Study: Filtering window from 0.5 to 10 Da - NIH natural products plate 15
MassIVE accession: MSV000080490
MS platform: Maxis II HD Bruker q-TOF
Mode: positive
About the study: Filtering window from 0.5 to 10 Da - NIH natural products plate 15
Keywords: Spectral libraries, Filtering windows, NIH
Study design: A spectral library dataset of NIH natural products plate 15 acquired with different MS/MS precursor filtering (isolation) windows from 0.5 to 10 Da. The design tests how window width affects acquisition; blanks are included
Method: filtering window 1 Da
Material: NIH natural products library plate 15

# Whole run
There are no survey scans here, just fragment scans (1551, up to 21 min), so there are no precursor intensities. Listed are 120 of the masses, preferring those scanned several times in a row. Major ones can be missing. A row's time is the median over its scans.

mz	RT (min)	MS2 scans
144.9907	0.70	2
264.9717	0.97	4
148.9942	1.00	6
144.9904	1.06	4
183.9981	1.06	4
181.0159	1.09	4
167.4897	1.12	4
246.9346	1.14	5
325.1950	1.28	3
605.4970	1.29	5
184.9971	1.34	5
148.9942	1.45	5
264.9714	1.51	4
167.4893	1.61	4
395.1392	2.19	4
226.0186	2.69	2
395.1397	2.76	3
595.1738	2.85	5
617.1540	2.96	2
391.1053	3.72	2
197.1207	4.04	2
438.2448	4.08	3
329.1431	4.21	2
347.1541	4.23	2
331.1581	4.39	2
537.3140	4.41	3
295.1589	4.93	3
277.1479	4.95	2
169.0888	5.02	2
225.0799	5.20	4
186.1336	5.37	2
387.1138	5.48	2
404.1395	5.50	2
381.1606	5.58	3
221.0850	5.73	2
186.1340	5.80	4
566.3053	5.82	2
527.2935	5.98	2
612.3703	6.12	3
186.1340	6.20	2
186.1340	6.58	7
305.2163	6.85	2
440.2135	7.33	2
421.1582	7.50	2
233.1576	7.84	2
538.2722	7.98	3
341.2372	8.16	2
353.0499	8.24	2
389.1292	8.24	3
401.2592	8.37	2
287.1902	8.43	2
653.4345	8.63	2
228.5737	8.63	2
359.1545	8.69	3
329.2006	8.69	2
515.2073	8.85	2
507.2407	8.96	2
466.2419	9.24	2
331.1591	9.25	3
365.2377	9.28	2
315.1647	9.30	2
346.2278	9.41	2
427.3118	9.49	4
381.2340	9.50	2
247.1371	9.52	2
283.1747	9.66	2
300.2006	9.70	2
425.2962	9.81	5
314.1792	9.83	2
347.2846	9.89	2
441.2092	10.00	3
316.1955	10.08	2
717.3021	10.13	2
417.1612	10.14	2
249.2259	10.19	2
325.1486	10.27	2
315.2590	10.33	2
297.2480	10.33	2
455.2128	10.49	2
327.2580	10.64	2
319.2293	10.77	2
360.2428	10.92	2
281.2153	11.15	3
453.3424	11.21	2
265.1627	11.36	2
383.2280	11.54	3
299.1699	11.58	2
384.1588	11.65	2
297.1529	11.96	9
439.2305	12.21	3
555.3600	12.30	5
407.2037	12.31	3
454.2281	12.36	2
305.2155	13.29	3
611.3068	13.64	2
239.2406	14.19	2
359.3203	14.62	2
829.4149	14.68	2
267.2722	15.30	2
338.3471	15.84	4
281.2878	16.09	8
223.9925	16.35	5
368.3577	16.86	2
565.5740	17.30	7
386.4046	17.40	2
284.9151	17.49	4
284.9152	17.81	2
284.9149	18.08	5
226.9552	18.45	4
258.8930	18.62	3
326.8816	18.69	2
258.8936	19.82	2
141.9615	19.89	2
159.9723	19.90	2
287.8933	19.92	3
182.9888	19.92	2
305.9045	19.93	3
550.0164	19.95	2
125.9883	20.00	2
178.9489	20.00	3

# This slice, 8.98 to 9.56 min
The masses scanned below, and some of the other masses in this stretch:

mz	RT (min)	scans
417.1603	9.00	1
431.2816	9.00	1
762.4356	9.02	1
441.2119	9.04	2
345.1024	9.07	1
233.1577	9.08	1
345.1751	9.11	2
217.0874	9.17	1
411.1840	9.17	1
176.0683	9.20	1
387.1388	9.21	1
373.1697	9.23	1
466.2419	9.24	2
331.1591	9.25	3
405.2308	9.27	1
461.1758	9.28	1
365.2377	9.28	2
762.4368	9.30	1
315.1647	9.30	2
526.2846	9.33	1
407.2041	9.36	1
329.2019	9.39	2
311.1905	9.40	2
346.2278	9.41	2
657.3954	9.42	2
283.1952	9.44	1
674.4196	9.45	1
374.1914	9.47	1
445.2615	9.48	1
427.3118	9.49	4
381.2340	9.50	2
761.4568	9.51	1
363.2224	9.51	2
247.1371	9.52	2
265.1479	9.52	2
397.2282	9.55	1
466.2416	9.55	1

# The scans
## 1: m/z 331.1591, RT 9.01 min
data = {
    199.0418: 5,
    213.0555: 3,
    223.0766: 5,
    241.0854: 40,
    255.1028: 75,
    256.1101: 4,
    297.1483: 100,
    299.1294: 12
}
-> Ion formula probably C19H23O5+.
Fragment ions: m/z 241.0854 C15H13O3+ (loss of C4H10O2) | m/z 255.1028 C16H15O3+ (loss of C3H8O2) | m/z 299.1294 C18H19O4+ (loss of CH4O)

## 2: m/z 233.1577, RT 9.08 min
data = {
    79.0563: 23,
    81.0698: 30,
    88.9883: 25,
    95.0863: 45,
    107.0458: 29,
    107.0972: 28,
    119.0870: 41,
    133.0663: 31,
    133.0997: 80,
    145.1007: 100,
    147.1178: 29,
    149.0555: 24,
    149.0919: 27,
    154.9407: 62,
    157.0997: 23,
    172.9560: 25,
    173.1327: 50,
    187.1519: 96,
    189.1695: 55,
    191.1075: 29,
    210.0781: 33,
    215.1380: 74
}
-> Neutral losses: CH2O2 to 187.1519.

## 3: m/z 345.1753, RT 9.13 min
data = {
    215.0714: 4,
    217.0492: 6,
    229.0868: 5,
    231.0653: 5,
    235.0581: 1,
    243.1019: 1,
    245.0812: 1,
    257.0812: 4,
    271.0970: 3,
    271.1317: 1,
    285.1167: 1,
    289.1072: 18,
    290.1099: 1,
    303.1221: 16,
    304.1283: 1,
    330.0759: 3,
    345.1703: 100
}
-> Ion formula probably C20H25O5+.
Fragment ions: m/z 215.0714 C13H11O3+ (loss of C7H14O2) | m/z 217.0492 C12H9O4+ (loss of C8H16O) | m/z 229.0868 C14H13O3+ (loss of C6H12O2) | m/z 231.0653 C13H11O4+ (loss of C7H14O) | m/z 257.0812 C15H13O4+ (loss of C5H12O) | m/z 271.0970 C16H15O4+ (loss of C4H10O) | m/z 289.1072 C16H17O5+ (loss of C4H8) | m/z 303.1221 C17H19O5+ (loss of C3H6) | m/z 345.1703 C20H25O5+ precursor

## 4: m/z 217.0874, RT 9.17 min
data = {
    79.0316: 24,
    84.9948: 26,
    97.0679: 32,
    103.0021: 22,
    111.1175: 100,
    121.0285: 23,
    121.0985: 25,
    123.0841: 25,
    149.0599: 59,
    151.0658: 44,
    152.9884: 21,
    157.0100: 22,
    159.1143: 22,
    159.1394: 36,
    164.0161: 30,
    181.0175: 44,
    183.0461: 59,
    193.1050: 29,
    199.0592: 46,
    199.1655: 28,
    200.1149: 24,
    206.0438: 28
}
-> Unknown.

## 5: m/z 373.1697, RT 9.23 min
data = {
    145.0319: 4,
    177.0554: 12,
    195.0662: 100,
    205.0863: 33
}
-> Likely formula C21H24O6 ([M+H]+, ion C21H25O6+).
Fragment ions: m/z 177.0554 C10H9O3+ (loss of C11H16O3) | m/z 195.0662 C10H11O4+ (loss of C11H14O2) | m/z 205.0863 C12H13O3+ (loss of C9H12O3)
Ranked candidates for C21H24O6 [M+H]+: CCOc1ccc(C=CC(=O)c2c(OC)cc(OC)cc2OC)cc1OC (in silico): 0.14 | CCOc1cc(C=CC(=O)c2c(OC)cc(OC)cc2OC)ccc1OC (in silico): 0.03 | not listed: 0.83

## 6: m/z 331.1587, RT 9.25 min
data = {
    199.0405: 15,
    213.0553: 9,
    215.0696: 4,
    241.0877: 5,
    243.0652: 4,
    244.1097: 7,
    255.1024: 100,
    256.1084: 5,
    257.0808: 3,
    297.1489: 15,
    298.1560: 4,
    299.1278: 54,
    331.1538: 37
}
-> Likely formula C19H22O5 ([M+H]+, ion C19H23O5+).
Fragment ions: m/z 199.0405 C12H7O3+ (loss of C7H16O2) | m/z 213.0553 C13H9O3+ (loss of C6H14O2) | m/z 241.0877 C15H13O3+ (loss of C4H10O2) | m/z 255.1024 C16H15O3+ (loss of C3H8O2) | m/z 299.1278 C18H19O4+ (loss of CH4O) | m/z 331.1538 C19H23O5+ precursor

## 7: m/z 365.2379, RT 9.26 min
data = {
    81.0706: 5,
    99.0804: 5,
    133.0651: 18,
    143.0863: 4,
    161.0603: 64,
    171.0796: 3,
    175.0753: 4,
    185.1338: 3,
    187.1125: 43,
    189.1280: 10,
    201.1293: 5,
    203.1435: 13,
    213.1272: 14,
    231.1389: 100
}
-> Formula candidates: C21H34ClN2O+, score 0.08.

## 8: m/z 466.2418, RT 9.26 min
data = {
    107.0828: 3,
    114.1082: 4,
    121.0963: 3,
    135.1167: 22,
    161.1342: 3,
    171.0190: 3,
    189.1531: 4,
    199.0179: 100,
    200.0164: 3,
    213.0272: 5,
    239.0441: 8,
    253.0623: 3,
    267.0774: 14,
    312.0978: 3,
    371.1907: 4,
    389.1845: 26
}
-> Ion formula probably C25H37ClNO5+. This scan alone may not settle the call.

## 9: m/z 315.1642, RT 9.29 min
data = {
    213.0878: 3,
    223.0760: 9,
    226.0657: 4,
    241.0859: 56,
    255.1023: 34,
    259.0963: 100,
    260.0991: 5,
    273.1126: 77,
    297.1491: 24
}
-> [M+H]+ of C19H22O4; best candidate, uncertain: C=CC(C)(C)c1cc2cc3c(cc2oc1=O)OC(C(C)(C)O)C3.
Fragment ions: m/z 241.0859 C15H13O3+ (loss of C4H10O) | m/z 255.1023 C16H15O3+ (loss of C3H8O) | m/z 259.0963 C15H15O4+ (loss of C4H8) | m/z 273.1126 C16H17O4+ (loss of C3H6) | m/z 297.1491 C19H21O3+ (loss of H2O)
Ranked candidates for C19H22O4 [M+H]+: C=CC(C)(C)c1cc2cc3c(cc2oc1=O)OC(C(C)(C)O)C3: 0.56 | C=CC(C)(C)c1cc2ccc3c(c2oc1=O)CC(C(C)(C)O)O3: 0.05 | not listed: 0.39

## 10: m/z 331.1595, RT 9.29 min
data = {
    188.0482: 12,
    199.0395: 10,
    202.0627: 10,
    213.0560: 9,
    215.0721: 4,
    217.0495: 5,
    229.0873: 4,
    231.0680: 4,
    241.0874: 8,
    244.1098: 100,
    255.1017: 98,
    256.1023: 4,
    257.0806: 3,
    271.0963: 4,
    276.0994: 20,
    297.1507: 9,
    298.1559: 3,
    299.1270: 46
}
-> Ion formula probably C19H23O5+.
Fragment ions: m/z 199.0395 C12H7O3+ (loss of C7H16O2) | m/z 213.0560 C13H9O3+ (loss of C6H14O2) | m/z 215.0721 C13H11O3+ (loss of C6H12O2) | m/z 217.0495 C12H9O4+ (loss of C7H14O) | m/z 241.0874 C15H13O3+ (loss of C4H10O2) | m/z 255.1017 C16H15O3+ (loss of C3H8O2) | m/z 299.1270 C18H19O4+ (loss of CH4O)

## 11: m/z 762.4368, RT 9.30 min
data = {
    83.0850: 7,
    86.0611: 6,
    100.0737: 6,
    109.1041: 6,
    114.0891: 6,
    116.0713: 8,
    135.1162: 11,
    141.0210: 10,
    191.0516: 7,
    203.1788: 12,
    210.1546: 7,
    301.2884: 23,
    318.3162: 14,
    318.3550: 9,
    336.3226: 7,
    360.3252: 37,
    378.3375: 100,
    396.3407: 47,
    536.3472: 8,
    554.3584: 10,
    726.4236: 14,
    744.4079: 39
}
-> Fragments with one fitting formula: 116.0713 C5H10NO2+, 86.0611 C4H8NO+, 83.0850 C6H11+.

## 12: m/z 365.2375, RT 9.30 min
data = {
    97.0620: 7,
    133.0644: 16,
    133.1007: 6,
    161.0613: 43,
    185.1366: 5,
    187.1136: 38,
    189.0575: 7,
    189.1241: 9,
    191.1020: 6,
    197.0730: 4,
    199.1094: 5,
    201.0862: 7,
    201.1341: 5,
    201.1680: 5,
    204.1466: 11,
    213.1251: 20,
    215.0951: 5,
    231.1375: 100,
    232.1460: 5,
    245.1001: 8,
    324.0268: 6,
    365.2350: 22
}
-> Ion formula probably C21H33O5+. This scan alone may not settle the call.
Fragment ions: m/z 133.0644 C9H9O+ | m/z 133.1007 C10H13+ | m/z 161.0613 C10H9O2+ | m/z 187.1136 C13H15O+ (loss of C8H18O4) | m/z 231.1375 C15H19O2+ (loss of C6H14O3) | m/z 365.2350 C21H33O5+ precursor

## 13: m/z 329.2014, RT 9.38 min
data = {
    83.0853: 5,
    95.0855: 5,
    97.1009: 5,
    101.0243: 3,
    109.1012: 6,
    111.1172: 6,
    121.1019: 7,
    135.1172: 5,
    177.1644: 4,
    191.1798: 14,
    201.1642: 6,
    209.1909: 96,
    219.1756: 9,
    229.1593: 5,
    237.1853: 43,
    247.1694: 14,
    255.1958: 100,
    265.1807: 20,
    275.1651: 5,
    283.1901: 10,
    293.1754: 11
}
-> Fragments with one fitting formula: 135.1172 C10H15+, 121.1019 C9H13+, 111.1172 C8H15+, 109.1012 C8H13+, 97.1009 C7H13+.

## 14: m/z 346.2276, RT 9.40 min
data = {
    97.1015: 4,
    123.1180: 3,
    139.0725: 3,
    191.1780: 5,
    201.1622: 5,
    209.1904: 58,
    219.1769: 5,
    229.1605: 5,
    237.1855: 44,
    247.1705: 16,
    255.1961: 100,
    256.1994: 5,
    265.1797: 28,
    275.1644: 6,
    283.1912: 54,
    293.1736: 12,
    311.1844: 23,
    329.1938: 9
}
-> [M+NH4]+ of C17H28O6; a weak lead is CCCCCCCCCCC(C(=O)O)C1(C(=O)O)CCC(=O)O1 or something close to it. Class: Carboxylic acids and derivatives.
Fragment ions: m/z 209.1904 C14H25O+ (loss of C3H7NO5) | m/z 229.1605 C16H21O+ | m/z 237.1855 C15H25O2+ (loss of C2H7NO4) | m/z 247.1705 C16H23O2+ | m/z 255.1961 C15H27O3+ (loss of C2H5NO3) | m/z 265.1797 C16H25O3+ | m/z 275.1644 C17H23O3+ | m/z 283.1912 C16H27O4+ (loss of CH5NO2) | m/z 293.1736 C17H25O4+ (loss of 2 H2O + NH3) | m/z 311.1844 C17H27O5+ (loss of H2O + NH3)
Ranked candidates for C17H28O6 [M+NH4]+: CCCCCCCCCCC(C(=O)O)C1(C(=O)O)CCC(=O)O1: 0.43 | 2-decyl-3-(4-oxooxetan-2-yl)butanedioic acid, CCCCCCCCCCC(C(=O)O)C(C(=O)O)C1CC(=O)O1: 0.09 | 2-hydroxy-2-(3-oxotetradec-1-en-4-yl)propanedioic acid, C=CC(=O)C(CCCCCCCCCC)C(O)(C(=O)O)C(=O)O: 0.03 | not listed: 0.45

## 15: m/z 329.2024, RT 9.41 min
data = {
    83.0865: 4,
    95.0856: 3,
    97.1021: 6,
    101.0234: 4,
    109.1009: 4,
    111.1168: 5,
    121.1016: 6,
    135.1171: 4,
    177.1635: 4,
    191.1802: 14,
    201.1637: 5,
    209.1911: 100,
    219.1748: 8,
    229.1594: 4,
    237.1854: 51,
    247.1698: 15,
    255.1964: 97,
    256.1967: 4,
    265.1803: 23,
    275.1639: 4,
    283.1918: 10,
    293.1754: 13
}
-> Elutes with scan 14, and together they fit one molecule, C17H28O6, as [M+NH4]+ there and [M+H]+ here. Without that clue: Fragments with one fitting formula: 121.1016 C9H13+, 97.1021 C7H13+.

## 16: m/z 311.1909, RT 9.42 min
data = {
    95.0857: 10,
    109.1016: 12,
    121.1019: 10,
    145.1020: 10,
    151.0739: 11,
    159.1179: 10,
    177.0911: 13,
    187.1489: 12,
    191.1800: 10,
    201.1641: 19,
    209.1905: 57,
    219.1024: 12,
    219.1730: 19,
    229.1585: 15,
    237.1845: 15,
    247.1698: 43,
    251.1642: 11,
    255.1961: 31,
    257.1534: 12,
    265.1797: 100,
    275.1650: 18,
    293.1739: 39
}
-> Appears at about the same time as scan 14, and the two masses fit one molecule, C17H28O6, as [M+NH4]+ there and [M+H-H2O]+ here. From this scan alone: Fragments with one fitting formula: 159.1179 C12H15+, 145.1020 C11H13+, 121.1019 C9H13+, 109.1016 C8H13+, 95.0857 C7H11+.

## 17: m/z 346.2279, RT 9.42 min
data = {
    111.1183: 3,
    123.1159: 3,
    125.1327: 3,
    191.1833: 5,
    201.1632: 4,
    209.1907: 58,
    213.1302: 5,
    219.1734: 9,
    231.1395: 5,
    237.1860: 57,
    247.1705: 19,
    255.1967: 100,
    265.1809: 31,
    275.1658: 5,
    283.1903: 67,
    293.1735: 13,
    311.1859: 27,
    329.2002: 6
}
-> [M+NH4]+ of C17H28O6; a weak lead is CCCCCCCCCCC(C(=O)O)C1(C(=O)O)CCC(=O)O1 or something close to it.
Fragment ions: m/z 201.1632 C15H21+ | m/z 209.1907 C14H25O+ (loss of C3H7NO5) | m/z 219.1734 C15H23O+ | m/z 231.1395 C15H19O2+ | m/z 237.1860 C15H25O2+ (loss of C2H7NO4) | m/z 247.1705 C16H23O2+ | m/z 255.1967 C15H27O3+ (loss of C2H5NO3) | m/z 265.1809 C16H25O3+ | m/z 275.1658 C17H23O3+ | m/z 283.1903 C16H27O4+ (loss of CH5NO2) | m/z 293.1735 C17H25O4+ (loss of 2 H2O + NH3) | m/z 311.1859 C17H27O5+ (loss of H2O + NH3)
Ranked candidates for C17H28O6 [M+NH4]+: CCCCCCCCCCC(C(=O)O)C1(C(=O)O)CCC(=O)O1: 0.43 | 2-decyl-3-(4-oxooxetan-2-yl)butanedioic acid, CCCCCCCCCCC(C(=O)O)C(C(=O)O)C1CC(=O)O1: 0.09 | 2-hydroxy-2-(3-oxotetradec-1-en-4-yl)propanedioic acid, C=CC(=O)C(CCCCCCCCCC)C(O)(C(=O)O)C(=O)O: 0.03 | not listed: 0.45

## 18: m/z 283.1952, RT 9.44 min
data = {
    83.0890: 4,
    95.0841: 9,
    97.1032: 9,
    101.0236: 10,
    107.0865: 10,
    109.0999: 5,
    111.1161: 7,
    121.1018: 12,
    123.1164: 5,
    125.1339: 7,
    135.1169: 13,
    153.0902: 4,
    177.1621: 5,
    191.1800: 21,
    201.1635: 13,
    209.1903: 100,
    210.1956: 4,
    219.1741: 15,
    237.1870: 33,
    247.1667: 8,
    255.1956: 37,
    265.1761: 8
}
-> Neutral losses: CH2O2 to 237.1870. Fragments with one fitting formula: 135.1169 C10H15+, 125.1339 C9H17+, 121.1018 C9H13+, 111.1161 C8H15+, 107.0865 C8H11+.

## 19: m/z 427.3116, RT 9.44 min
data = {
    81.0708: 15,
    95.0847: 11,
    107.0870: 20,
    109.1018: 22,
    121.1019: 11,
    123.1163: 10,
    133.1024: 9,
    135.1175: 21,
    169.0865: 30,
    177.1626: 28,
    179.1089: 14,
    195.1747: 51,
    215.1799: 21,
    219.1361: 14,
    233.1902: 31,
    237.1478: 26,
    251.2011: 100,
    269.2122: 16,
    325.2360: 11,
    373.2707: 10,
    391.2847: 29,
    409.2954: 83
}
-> Ion formula probably C24H43O6+. This scan alone may not settle the call.
Fragment ions: m/z 81.0708 C6H9+ | m/z 95.0847 C7H11+ | m/z 107.0870 C8H11+ | m/z 109.1018 C8H13+ | m/z 121.1019 C9H13+ | m/z 123.1163 C9H15+ | m/z 133.1024 C10H13+ | m/z 135.1175 C10H15+ | m/z 169.0865 C9H13O3+ | m/z 195.1747 C13H23O+ | m/z 215.1799 C16H23+ | m/z 233.1902 C16H25O+ (loss of C8H18O5) | m/z 237.1478 C14H21O3+ (loss of C10H22O3) | m/z 251.2011 C16H27O2+ (loss of C8H16O4) | m/z 269.2122 C16H29O3+ (loss of C8H14O3) | m/z 325.2360 C19H33O4+ (loss of C5H10O2) | m/z 391.2847 C24H39O4+ (loss of 2 H2O) | m/z 409.2954 C24H41O5+ (loss of H2O)

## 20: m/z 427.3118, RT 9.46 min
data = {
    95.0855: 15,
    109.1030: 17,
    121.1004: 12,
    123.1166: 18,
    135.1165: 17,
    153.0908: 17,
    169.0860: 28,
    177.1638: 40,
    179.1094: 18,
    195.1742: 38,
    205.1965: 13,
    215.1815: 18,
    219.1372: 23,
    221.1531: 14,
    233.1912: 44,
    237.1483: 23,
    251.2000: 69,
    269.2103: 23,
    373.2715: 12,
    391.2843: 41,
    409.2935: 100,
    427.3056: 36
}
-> Ion formula probably C24H43O6+. This scan alone may not settle the call.
Fragment ions: m/z 95.0855 C7H11+ | m/z 121.1004 C9H13+ | m/z 123.1166 C9H15+ | m/z 135.1165 C10H15+ | m/z 153.0908 C9H13O2+ | m/z 169.0860 C9H13O3+ | m/z 177.1638 C13H21+ | m/z 195.1742 C13H23O+ | m/z 205.1965 C15H25+ | m/z 215.1815 C16H23+ | m/z 219.1372 C14H19O2+ | m/z 221.1531 C14H21O2+ | m/z 233.1912 C16H25O+ (loss of C8H18O5) | m/z 237.1483 C14H21O3+ (loss of C10H22O3) | m/z 251.2000 C16H27O2+ (loss of C8H16O4) | m/z 269.2103 C16H29O3+ (loss of C8H14O3) | m/z 373.2715 C24H37O3+ (loss of 3 H2O) | m/z 391.2843 C24H39O4+ (loss of 2 H2O) | m/z 409.2935 C24H41O5+ (loss of H2O) | m/z 427.3056 C24H43O6+ precursor

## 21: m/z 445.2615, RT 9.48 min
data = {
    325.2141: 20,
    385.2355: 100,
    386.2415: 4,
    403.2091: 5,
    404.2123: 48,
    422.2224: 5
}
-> Likely formula C24H38O6 ([M+Na]+, ion C24H38NaO6+). This scan alone may not settle the call.
Fragment ions: m/z 325.2141 C20H30NaO2+ (loss of C4H8O4) | m/z 385.2355 C22H34NaO4+ (loss of C2H4O2) | m/z 403.2091 C21H32NaO6+ (loss of C3H6)

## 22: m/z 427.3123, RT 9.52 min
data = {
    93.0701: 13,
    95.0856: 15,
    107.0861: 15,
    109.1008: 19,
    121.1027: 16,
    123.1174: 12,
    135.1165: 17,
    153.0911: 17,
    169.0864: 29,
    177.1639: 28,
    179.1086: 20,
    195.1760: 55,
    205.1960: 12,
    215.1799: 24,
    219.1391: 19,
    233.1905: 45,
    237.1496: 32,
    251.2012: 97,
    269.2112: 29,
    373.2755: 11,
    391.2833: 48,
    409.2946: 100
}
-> Fragments with one fitting formula: 123.1174 C9H15+, 121.1027 C9H13+, 107.0861 C8H11+, 95.0856 C7H11+, 93.0701 C7H9+.

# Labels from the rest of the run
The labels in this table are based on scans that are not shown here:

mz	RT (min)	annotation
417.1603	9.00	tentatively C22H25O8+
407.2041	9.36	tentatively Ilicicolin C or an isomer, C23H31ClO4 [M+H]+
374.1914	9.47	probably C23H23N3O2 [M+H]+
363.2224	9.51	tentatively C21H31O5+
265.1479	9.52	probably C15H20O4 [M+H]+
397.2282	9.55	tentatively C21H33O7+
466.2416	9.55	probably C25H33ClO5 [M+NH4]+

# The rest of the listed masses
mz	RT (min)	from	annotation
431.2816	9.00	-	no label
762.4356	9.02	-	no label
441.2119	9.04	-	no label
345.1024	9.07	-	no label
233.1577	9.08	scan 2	no label
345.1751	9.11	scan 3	tentatively C20H25O5+
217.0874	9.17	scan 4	no label
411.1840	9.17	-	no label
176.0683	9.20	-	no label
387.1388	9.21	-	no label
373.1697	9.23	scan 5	probably C21H24O6 [M+H]+
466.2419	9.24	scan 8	tentatively C25H37ClNO5+
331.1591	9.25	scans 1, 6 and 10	probably C19H22O5 [M+H]+
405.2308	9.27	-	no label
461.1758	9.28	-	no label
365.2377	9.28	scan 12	tentatively C21H33O5+
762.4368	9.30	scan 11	no label
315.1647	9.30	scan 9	tentatively C=CC(C)(C)c1cc2cc3c(cc2oc1=O)OC(C(C)(C)O)C3, C19H22O4 [M+H]+
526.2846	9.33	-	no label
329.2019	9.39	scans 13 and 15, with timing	probably [M+H]+ of the molecule that gives 346.2278 (tentatively CCCCCCCCCCC(C(=O)O)C1(C(=O)O)CCC(=O)O1 or an isomer)
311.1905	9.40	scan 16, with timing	probably [M+H-H2O]+ of the molecule that gives 346.2278 (tentatively CCCCCCCCCCC(C(=O)O)C1(C(=O)O)CCC(=O)O1 or an isomer)
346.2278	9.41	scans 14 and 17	tentatively CCCCCCCCCCC(C(=O)O)C1(C(=O)O)CCC(=O)O1 or an isomer, C17H28O6 [M+NH4]+
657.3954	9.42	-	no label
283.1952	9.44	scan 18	no label
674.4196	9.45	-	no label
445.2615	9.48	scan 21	probably C24H38O6 [M+Na]+
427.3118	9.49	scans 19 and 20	tentatively C24H43O6+
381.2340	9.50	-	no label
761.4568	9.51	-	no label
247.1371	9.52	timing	probably [M+H-H2O]+ of the molecule that gives 265.1479 (C15H20O4)

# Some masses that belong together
- At 9.41 min, 3 masses probably come from one molecule, tentatively CCCCCCCCCCC(C(=O)O)C1(C(=O)O)CCC(=O)O1 or an isomer (C17H28O6): 346.2278 [M+NH4]+, 329.2019 [M+H]+ and 311.1905 [M+H-H2O]+.
- At 9.52 min, 2 masses probably come from one molecule, C15H20O4: 265.1479 [M+H]+ and 247.1371 [M+H-H2O]+.